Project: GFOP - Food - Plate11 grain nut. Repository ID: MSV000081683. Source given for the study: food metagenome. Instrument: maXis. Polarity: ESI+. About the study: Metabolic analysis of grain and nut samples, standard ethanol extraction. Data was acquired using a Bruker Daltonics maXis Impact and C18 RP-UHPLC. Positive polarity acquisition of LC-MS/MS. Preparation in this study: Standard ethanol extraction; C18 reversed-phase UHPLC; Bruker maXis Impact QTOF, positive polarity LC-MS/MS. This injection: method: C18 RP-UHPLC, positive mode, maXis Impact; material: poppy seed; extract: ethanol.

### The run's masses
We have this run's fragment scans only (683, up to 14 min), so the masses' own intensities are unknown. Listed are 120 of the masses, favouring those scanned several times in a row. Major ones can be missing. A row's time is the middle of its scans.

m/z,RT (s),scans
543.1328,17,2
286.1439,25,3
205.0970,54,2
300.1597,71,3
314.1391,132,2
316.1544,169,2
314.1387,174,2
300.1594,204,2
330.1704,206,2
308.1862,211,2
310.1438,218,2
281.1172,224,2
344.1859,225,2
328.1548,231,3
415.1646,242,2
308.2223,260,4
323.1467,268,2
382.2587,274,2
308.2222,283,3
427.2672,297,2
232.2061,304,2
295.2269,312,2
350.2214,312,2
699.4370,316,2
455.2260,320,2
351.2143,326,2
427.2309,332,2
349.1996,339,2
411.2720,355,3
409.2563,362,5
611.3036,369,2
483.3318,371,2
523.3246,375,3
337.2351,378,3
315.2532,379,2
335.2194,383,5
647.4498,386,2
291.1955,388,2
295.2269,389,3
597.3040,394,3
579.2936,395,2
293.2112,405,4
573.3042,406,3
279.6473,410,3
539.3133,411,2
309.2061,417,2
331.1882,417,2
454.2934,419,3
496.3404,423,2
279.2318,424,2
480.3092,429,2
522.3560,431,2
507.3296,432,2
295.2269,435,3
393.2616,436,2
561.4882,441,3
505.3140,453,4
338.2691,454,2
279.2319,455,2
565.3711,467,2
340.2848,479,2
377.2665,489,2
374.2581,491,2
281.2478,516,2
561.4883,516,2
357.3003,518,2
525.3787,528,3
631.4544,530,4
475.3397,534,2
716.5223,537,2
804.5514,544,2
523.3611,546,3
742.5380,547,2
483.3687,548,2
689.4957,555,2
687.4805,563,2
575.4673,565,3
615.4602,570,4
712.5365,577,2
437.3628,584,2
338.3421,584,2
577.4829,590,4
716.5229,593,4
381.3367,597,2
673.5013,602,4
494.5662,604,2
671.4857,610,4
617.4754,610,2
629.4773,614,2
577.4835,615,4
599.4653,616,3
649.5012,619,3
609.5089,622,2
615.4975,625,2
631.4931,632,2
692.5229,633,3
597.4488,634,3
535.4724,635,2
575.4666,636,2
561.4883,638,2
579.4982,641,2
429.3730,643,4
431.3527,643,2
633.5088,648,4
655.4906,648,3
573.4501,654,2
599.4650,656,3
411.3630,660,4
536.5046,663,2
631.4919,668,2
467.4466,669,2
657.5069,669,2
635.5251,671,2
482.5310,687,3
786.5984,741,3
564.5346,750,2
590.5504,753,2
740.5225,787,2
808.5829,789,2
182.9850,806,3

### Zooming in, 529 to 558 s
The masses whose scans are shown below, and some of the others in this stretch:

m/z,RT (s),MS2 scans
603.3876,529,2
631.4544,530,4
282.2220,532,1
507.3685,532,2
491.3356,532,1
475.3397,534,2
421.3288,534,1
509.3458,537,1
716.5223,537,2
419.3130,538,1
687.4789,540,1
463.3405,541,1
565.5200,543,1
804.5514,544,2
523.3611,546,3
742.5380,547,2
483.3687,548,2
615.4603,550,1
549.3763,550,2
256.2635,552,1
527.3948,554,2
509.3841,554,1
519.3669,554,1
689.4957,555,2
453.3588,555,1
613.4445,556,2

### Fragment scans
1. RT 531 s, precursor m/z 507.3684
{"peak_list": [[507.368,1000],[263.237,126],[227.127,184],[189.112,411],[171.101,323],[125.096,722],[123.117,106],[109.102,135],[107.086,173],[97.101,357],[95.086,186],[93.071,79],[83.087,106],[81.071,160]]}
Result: Best ion formula, uncertain: C30H51O6+.
Fragment ions: 95.086 = C7H11+ | 97.101 = C7H13+ | 107.086 = C8H11+ | 109.102 = C8H13+ | 123.117 = C9H15+ | 125.096 = C8H13O+ | 171.101 = C9H15O3+ | 189.112 = C9H17O4+ | 227.127 = C12H19O4+ | 263.237 = C18H31O+ | 507.368 = precursor

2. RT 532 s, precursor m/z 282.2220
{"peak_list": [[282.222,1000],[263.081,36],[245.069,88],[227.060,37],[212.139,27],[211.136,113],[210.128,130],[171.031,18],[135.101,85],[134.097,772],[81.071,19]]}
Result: Likely formula C20H27N ([M+H]+, ion C20H28N+). Confidence 0.95.
Fragment ions: 134.097 = C9H12N+ | 210.128 = C15H16N+ (loss of C5H12) | 211.136 = C15H17N+• | 282.222 = precursor
Ranked candidates for C20H27N [M+H]+: N-phenyl-4-(2,4,4-trimethylpentan-2-yl)aniline, CC(C)(C)CC(C)(C)c1ccc(Nc2ccccc2)cc1: 0.32 | DBDPA, CC(C)(C)c1ccc(Nc2ccc(C(C)(C)C)cc2)cc1: 0.04 | something else: 0.64

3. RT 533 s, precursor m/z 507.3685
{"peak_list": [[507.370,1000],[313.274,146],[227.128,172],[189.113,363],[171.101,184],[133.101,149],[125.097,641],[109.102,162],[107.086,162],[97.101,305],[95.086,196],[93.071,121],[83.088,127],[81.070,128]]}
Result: Best ion formula, uncertain: C30H51O6+.
Fragment ions: 81.070 = C6H9+ | 95.086 = C7H11+ | 97.101 = C7H13+ | 107.086 = C8H11+ | 109.102 = C8H13+ | 125.097 = C8H13O+ | 133.101 = C10H13+ | 171.101 = C9H15O3+ | 189.113 = C9H17O4+ | 227.128 = C12H19O4+ | 313.274 = C19H37O3+ | 507.370 = precursor

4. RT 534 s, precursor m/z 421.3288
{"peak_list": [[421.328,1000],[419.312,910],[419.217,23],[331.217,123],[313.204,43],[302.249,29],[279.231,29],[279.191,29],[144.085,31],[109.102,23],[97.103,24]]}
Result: Best ion formula, uncertain: C24H46NaO4+.

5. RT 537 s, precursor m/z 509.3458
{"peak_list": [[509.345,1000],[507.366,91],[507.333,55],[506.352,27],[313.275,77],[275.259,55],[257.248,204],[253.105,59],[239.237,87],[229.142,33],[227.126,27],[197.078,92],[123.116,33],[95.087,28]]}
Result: No formula scored well. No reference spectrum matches.

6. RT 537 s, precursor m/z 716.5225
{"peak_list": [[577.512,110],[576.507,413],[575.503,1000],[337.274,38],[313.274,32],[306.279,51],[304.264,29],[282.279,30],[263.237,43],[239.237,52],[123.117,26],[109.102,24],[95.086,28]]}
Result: Level 3: PE 34:2 | C39H74NO8P | [M+H]+.
Fragment ions: 239.237 = C16H31O+ | 306.279 = C20H36NO+

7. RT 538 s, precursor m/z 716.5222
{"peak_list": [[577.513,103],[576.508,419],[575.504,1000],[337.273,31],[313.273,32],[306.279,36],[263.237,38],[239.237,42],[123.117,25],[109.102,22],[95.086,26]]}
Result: phosphatidylethanolamine; PE 34:2; C39H74NO8P; [M+H]+.
Fragment ions: 239.237 = C16H31O+ | 575.504 = C37H67O4+

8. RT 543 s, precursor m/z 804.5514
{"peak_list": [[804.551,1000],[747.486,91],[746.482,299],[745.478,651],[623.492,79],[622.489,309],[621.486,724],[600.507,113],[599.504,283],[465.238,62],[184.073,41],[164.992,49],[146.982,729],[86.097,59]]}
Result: Likely formula C44H80NO8P ([M+Na]+, ion C44H80NNaO8P+). Confidence 0.81.
Fragment ions: 86.097 = C5H12N+ | 146.982 = C2H5NaO4P+ | 164.992 = C2H7NaO5P+ | 465.238 = C23H39NaO6P+ | 745.478 = C41H71NaO8P+ (loss of C3H9N) | 804.551 = precursor

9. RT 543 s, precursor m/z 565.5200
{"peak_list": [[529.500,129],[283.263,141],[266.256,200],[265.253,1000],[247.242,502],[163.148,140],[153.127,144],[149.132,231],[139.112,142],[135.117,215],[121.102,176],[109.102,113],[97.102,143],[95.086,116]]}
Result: Ion formula C36H69O4+; adduct and structure open. Confidence 1.00. Class: Fatty Acyls.
Fragment ions: 95.086 = C7H11+ | 97.102 = C7H13+ | 109.102 = C8H13+ | 121.102 = C9H13+ | 135.117 = C10H15+ | 139.112 = C9H15O+ | 149.132 = C11H17+ | 153.127 = C10H17O+ | 163.148 = C12H19+ | 247.242 = C18H31+ | 265.253 = C18H33O+ | 283.263 = C18H35O2+ | 529.500 = C36H65O2+ (loss of 2 H2O)

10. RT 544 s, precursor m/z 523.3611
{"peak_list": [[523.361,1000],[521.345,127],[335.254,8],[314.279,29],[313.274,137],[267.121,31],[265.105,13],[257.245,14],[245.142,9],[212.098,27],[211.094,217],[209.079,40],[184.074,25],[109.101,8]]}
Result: Best ion formula, uncertain: C28H52NaO7+.
Fragment ions: 209.079 = C9H14NaO4+ | 211.094 = C9H16NaO4+ | 265.105 = C12H18NaO5+ | 267.121 = C12H20NaO5+ | 313.274 = C19H37O3+ | 523.361 = precursor

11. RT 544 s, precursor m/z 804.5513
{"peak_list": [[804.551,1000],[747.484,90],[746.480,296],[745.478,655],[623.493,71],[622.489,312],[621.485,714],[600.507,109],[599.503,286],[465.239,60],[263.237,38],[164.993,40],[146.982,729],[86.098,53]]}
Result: Likely formula C44H80NO8P ([M+Na]+, ion C44H80NNaO8P+). Confidence 0.81.
Fragment ions: 146.982 = C2H5NaO4P+ | 164.993 = C2H7NaO5P+ | 263.237 = C18H31O+ | 465.239 = C23H39NaO6P+ | 745.478 = C41H71NaO8P+ (loss of C3H9N)

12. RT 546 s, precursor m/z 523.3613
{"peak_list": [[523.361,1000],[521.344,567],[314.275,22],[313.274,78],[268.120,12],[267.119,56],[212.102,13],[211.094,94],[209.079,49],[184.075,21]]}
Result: Ion formula C28H52NaO7+; adduct and structure open.

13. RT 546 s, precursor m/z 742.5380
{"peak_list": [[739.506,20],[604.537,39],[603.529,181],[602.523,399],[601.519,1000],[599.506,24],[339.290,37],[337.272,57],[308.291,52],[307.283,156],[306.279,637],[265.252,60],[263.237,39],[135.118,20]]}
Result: Level 3: PE 36:3 | C41H76NO8P | [M+H]+.
Fragment ions: 265.252 = C18H33O+ | 306.279 = C20H36NO+ | 601.519 = C39H69O4+

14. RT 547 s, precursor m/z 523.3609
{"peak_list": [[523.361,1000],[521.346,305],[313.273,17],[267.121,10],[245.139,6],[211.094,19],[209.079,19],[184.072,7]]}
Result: Best ion formula, uncertain: C28H52NaO7+.

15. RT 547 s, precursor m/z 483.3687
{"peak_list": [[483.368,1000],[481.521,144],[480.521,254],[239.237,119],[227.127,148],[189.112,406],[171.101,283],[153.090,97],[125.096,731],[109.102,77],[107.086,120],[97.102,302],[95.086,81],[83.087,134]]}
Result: Fragments with one fitting formula: 125.096 C8H13O+, 107.086 C8H11+, 95.086 C7H11+. No formula scored well. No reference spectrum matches.

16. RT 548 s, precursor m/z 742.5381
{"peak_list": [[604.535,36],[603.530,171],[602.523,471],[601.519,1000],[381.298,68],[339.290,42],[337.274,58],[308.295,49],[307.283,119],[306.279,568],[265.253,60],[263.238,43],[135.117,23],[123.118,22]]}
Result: Lipid: PE 36:3 (C41H76NO8P, [M+H]+).
Fragment ions: 263.238 = C18H31O+ | 265.253 = C18H33O+ | 306.279 = C20H36NO+ | 308.295 = C20H38NO+ | 337.274 = C21H37O3+ | 339.290 = C21H39O3+ | 601.519 = C39H69O4+

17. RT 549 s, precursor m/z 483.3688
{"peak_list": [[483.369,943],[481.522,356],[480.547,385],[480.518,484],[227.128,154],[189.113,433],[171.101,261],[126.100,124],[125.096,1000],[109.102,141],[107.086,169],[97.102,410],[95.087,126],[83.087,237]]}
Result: Fragments with one fitting formula: 125.096 C8H13O+, 107.086 C8H11+. No formula scored well. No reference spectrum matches.

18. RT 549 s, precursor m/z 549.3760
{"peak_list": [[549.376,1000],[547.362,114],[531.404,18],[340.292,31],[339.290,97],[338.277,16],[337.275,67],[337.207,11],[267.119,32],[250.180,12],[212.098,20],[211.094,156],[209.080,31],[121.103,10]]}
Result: Best ion formula, uncertain: C30H54NaO7+.
Fragment ions: 209.080 = C9H14NaO4+ | 211.094 = C9H16NaO4+ | 337.275 = C21H37O3+ | 339.290 = C21H39O3+ | 549.376 = precursor

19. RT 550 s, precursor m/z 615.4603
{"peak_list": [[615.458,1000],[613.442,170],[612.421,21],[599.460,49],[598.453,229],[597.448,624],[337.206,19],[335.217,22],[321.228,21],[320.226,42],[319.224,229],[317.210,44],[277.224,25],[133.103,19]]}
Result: Best ion formula, uncertain: C36H64NaO6+. This spectrum alone may not be enough to confirm it.

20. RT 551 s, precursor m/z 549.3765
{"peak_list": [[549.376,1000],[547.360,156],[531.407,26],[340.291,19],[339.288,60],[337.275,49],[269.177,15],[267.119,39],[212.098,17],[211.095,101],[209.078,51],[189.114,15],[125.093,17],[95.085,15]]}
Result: Best ion formula, uncertain: C30H54NaO7+.

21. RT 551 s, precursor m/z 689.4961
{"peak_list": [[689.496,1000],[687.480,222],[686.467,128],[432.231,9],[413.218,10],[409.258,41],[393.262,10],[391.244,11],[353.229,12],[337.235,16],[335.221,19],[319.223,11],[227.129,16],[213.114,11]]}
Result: Best ion formula, uncertain: C39H70NaO8+. A better scan would help confirm this.

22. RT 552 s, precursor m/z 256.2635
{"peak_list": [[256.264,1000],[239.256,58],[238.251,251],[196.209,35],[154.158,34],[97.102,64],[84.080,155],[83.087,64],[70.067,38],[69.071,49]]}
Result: Ion formula C16H34NO+; adduct and structure open. A better scan would help confirm this.

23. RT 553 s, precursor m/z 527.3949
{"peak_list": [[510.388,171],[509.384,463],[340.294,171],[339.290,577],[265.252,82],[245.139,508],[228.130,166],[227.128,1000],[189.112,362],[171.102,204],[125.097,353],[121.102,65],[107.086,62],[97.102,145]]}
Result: Best ion formula, uncertain: C30H55O7+.
Fragment ions: 97.102 = C7H13+ | 107.086 = C8H11+ | 121.102 = C9H13+ | 125.097 = C8H13O+ | 171.102 = C9H15O3+ | 189.112 = C9H17O4+ | 227.128 = C12H19O4+ | 245.139 = C12H21O5+ | 339.290 = C21H39O3+ | 509.384 = C30H53O6+ (loss of H2O)

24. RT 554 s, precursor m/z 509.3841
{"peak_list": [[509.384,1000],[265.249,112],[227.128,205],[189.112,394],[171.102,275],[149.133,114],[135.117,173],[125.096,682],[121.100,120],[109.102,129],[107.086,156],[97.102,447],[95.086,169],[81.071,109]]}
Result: Best ion formula, uncertain: C30H53O6+. Confidence 0.59.
Fragment ions: 95.086 = C7H11+ | 97.102 = C7H13+ | 107.086 = C8H11+ | 109.102 = C8H13+ | 125.096 = C8H13O+ | 135.117 = C10H15+ | 149.133 = C11H17+ | 171.102 = C9H15O3+ | 189.112 = C9H17O4+ | 227.128 = C12H19O4+ | 509.384 = precursor

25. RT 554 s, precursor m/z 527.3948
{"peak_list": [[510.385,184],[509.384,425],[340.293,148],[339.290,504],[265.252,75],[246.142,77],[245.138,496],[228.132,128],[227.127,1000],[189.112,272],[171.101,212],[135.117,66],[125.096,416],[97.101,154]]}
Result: Best ion formula, uncertain: C30H55O7+.
Fragment ions: 97.101 = C7H13+ | 125.096 = C8H13O+ | 135.117 = C10H15+ | 171.101 = C9H15O3+ | 189.112 = C9H17O4+ | 227.127 = C12H19O4+ | 339.290 = C21H39O3+ | 509.384 = C30H53O6+ (loss of H2O)

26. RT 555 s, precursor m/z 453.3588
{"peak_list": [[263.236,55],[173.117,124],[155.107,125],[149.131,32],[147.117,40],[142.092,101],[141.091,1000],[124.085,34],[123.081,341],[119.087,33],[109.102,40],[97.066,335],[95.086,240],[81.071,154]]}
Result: Fragments with one fitting formula: 173.117 C9H17O3+, 155.107 C9H15O2+, 123.081 C8H11O+. No formula scored well. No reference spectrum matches.

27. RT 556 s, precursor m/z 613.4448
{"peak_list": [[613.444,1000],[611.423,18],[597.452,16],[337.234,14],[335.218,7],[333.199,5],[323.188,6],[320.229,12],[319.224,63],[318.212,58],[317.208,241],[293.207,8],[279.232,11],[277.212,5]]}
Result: Best ion formula, uncertain: C36H62NaO6+. Confidence 0.74.
Fragment ions: 279.232 = C18H31O2+ | 317.208 = C18H30NaO3+ | 613.444 = precursor

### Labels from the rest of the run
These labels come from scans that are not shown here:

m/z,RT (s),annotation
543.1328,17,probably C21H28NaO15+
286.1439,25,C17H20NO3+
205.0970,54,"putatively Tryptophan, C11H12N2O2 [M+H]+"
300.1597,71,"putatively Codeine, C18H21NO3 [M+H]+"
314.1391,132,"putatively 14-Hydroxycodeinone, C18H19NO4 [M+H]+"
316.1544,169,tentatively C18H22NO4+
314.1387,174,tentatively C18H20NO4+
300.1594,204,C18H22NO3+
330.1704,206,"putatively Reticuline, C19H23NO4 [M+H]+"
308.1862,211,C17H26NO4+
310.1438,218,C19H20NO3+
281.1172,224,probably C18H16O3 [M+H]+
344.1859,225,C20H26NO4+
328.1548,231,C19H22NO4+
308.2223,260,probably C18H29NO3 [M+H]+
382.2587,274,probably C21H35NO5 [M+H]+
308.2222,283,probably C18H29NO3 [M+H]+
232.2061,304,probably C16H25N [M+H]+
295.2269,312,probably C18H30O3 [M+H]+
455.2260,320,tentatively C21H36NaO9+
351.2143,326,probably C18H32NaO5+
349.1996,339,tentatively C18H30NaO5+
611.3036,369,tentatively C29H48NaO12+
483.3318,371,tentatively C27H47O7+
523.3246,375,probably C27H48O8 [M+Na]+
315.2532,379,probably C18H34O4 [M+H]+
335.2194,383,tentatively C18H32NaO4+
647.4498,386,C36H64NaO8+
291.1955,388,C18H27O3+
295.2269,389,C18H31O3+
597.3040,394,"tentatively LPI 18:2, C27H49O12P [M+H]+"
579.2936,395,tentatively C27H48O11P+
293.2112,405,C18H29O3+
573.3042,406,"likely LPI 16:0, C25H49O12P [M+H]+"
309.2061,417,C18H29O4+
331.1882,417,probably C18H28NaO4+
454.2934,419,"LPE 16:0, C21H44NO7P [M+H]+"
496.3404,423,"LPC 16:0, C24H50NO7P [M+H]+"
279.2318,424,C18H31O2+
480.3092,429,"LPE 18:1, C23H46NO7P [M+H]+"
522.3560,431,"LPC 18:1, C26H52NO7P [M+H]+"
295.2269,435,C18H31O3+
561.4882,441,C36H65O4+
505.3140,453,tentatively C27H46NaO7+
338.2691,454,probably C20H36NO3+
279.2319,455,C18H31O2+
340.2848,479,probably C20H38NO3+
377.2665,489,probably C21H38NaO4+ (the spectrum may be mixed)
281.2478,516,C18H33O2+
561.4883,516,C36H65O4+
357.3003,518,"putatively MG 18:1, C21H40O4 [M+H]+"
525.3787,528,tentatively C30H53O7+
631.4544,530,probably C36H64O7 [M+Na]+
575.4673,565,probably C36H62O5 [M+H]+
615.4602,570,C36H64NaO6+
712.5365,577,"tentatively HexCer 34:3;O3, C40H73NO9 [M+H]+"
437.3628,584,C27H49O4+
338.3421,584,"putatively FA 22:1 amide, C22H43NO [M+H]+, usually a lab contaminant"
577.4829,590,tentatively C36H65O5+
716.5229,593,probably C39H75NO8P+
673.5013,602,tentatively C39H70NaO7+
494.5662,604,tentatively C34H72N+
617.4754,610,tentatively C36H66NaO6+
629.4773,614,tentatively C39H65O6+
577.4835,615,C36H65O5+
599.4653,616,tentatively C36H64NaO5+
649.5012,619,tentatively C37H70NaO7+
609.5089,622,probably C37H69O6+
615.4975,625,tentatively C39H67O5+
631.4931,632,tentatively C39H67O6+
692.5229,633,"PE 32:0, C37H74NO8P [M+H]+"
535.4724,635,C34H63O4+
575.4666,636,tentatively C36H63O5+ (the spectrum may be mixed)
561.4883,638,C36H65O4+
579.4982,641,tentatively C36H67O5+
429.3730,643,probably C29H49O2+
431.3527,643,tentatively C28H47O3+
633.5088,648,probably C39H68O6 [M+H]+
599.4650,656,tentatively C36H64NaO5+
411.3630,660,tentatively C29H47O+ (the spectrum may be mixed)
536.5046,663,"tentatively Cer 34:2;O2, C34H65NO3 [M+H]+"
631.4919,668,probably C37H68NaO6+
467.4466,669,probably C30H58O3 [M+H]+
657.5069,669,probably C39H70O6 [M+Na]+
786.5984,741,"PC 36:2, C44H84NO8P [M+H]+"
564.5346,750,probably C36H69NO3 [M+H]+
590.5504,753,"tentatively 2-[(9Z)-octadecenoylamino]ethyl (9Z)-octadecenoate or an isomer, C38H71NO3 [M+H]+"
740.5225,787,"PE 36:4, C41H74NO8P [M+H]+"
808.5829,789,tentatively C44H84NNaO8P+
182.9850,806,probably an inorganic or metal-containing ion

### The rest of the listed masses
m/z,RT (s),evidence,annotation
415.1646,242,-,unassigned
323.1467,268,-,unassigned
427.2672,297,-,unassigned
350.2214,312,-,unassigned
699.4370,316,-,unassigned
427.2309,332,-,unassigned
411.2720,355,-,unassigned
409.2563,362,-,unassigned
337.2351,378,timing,probably [M+Na]+ of the molecule that gives 315.2532 (C18H34O4)
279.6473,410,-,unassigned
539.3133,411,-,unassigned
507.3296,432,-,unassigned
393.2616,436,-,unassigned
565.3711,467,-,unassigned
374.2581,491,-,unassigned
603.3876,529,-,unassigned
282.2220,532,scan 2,probably C20H27N [M+H]+
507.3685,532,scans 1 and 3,tentatively C30H51O6+
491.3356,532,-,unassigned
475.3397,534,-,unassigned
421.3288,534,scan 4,tentatively C24H46NaO4+
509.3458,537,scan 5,unassigned
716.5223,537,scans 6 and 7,"PE 34:2, C39H74NO8P [M+H]+"
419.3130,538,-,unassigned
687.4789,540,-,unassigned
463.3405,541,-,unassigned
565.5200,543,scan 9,C36H69O4+
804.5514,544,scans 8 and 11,probably C44H80NO8P [M+Na]+
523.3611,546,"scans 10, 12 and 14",tentatively C28H52NaO7+
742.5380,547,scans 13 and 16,"PE 36:3, C41H76NO8P [M+H]+"
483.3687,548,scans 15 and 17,unassigned
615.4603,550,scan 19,tentatively C36H64NaO6+
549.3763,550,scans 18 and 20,tentatively C30H54NaO7+
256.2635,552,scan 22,probably C16H34NO+
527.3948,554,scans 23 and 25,tentatively C30H55O7+
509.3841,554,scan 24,tentatively C30H53O6+
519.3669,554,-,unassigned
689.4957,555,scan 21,tentatively C39H70NaO8+
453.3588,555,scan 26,unassigned
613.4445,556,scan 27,tentatively C36H62NaO6+
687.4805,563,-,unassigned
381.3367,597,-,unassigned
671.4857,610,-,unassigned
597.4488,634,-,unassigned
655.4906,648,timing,probably [M+Na]+ of the molecule that gives 633.5088 (C39H68O6)
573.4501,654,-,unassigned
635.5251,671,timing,probably [M+H]+ of the molecule that gives 657.5069 (C39H70O6)
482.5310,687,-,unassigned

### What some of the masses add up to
- At 379 s, 2 masses probably come from one molecule, C18H34O4: 315.2532 [M+H]+ and 337.2351 [M+Na]+.
- At 648 s, 2 masses probably come from one molecule, C39H68O6: 633.5088 [M+H]+ and 655.4906 [M+Na]+.
- At 669 s, 2 masses probably come from one molecule, C39H70O6: 657.5069 [M+Na]+ and 635.5251 [M+H]+.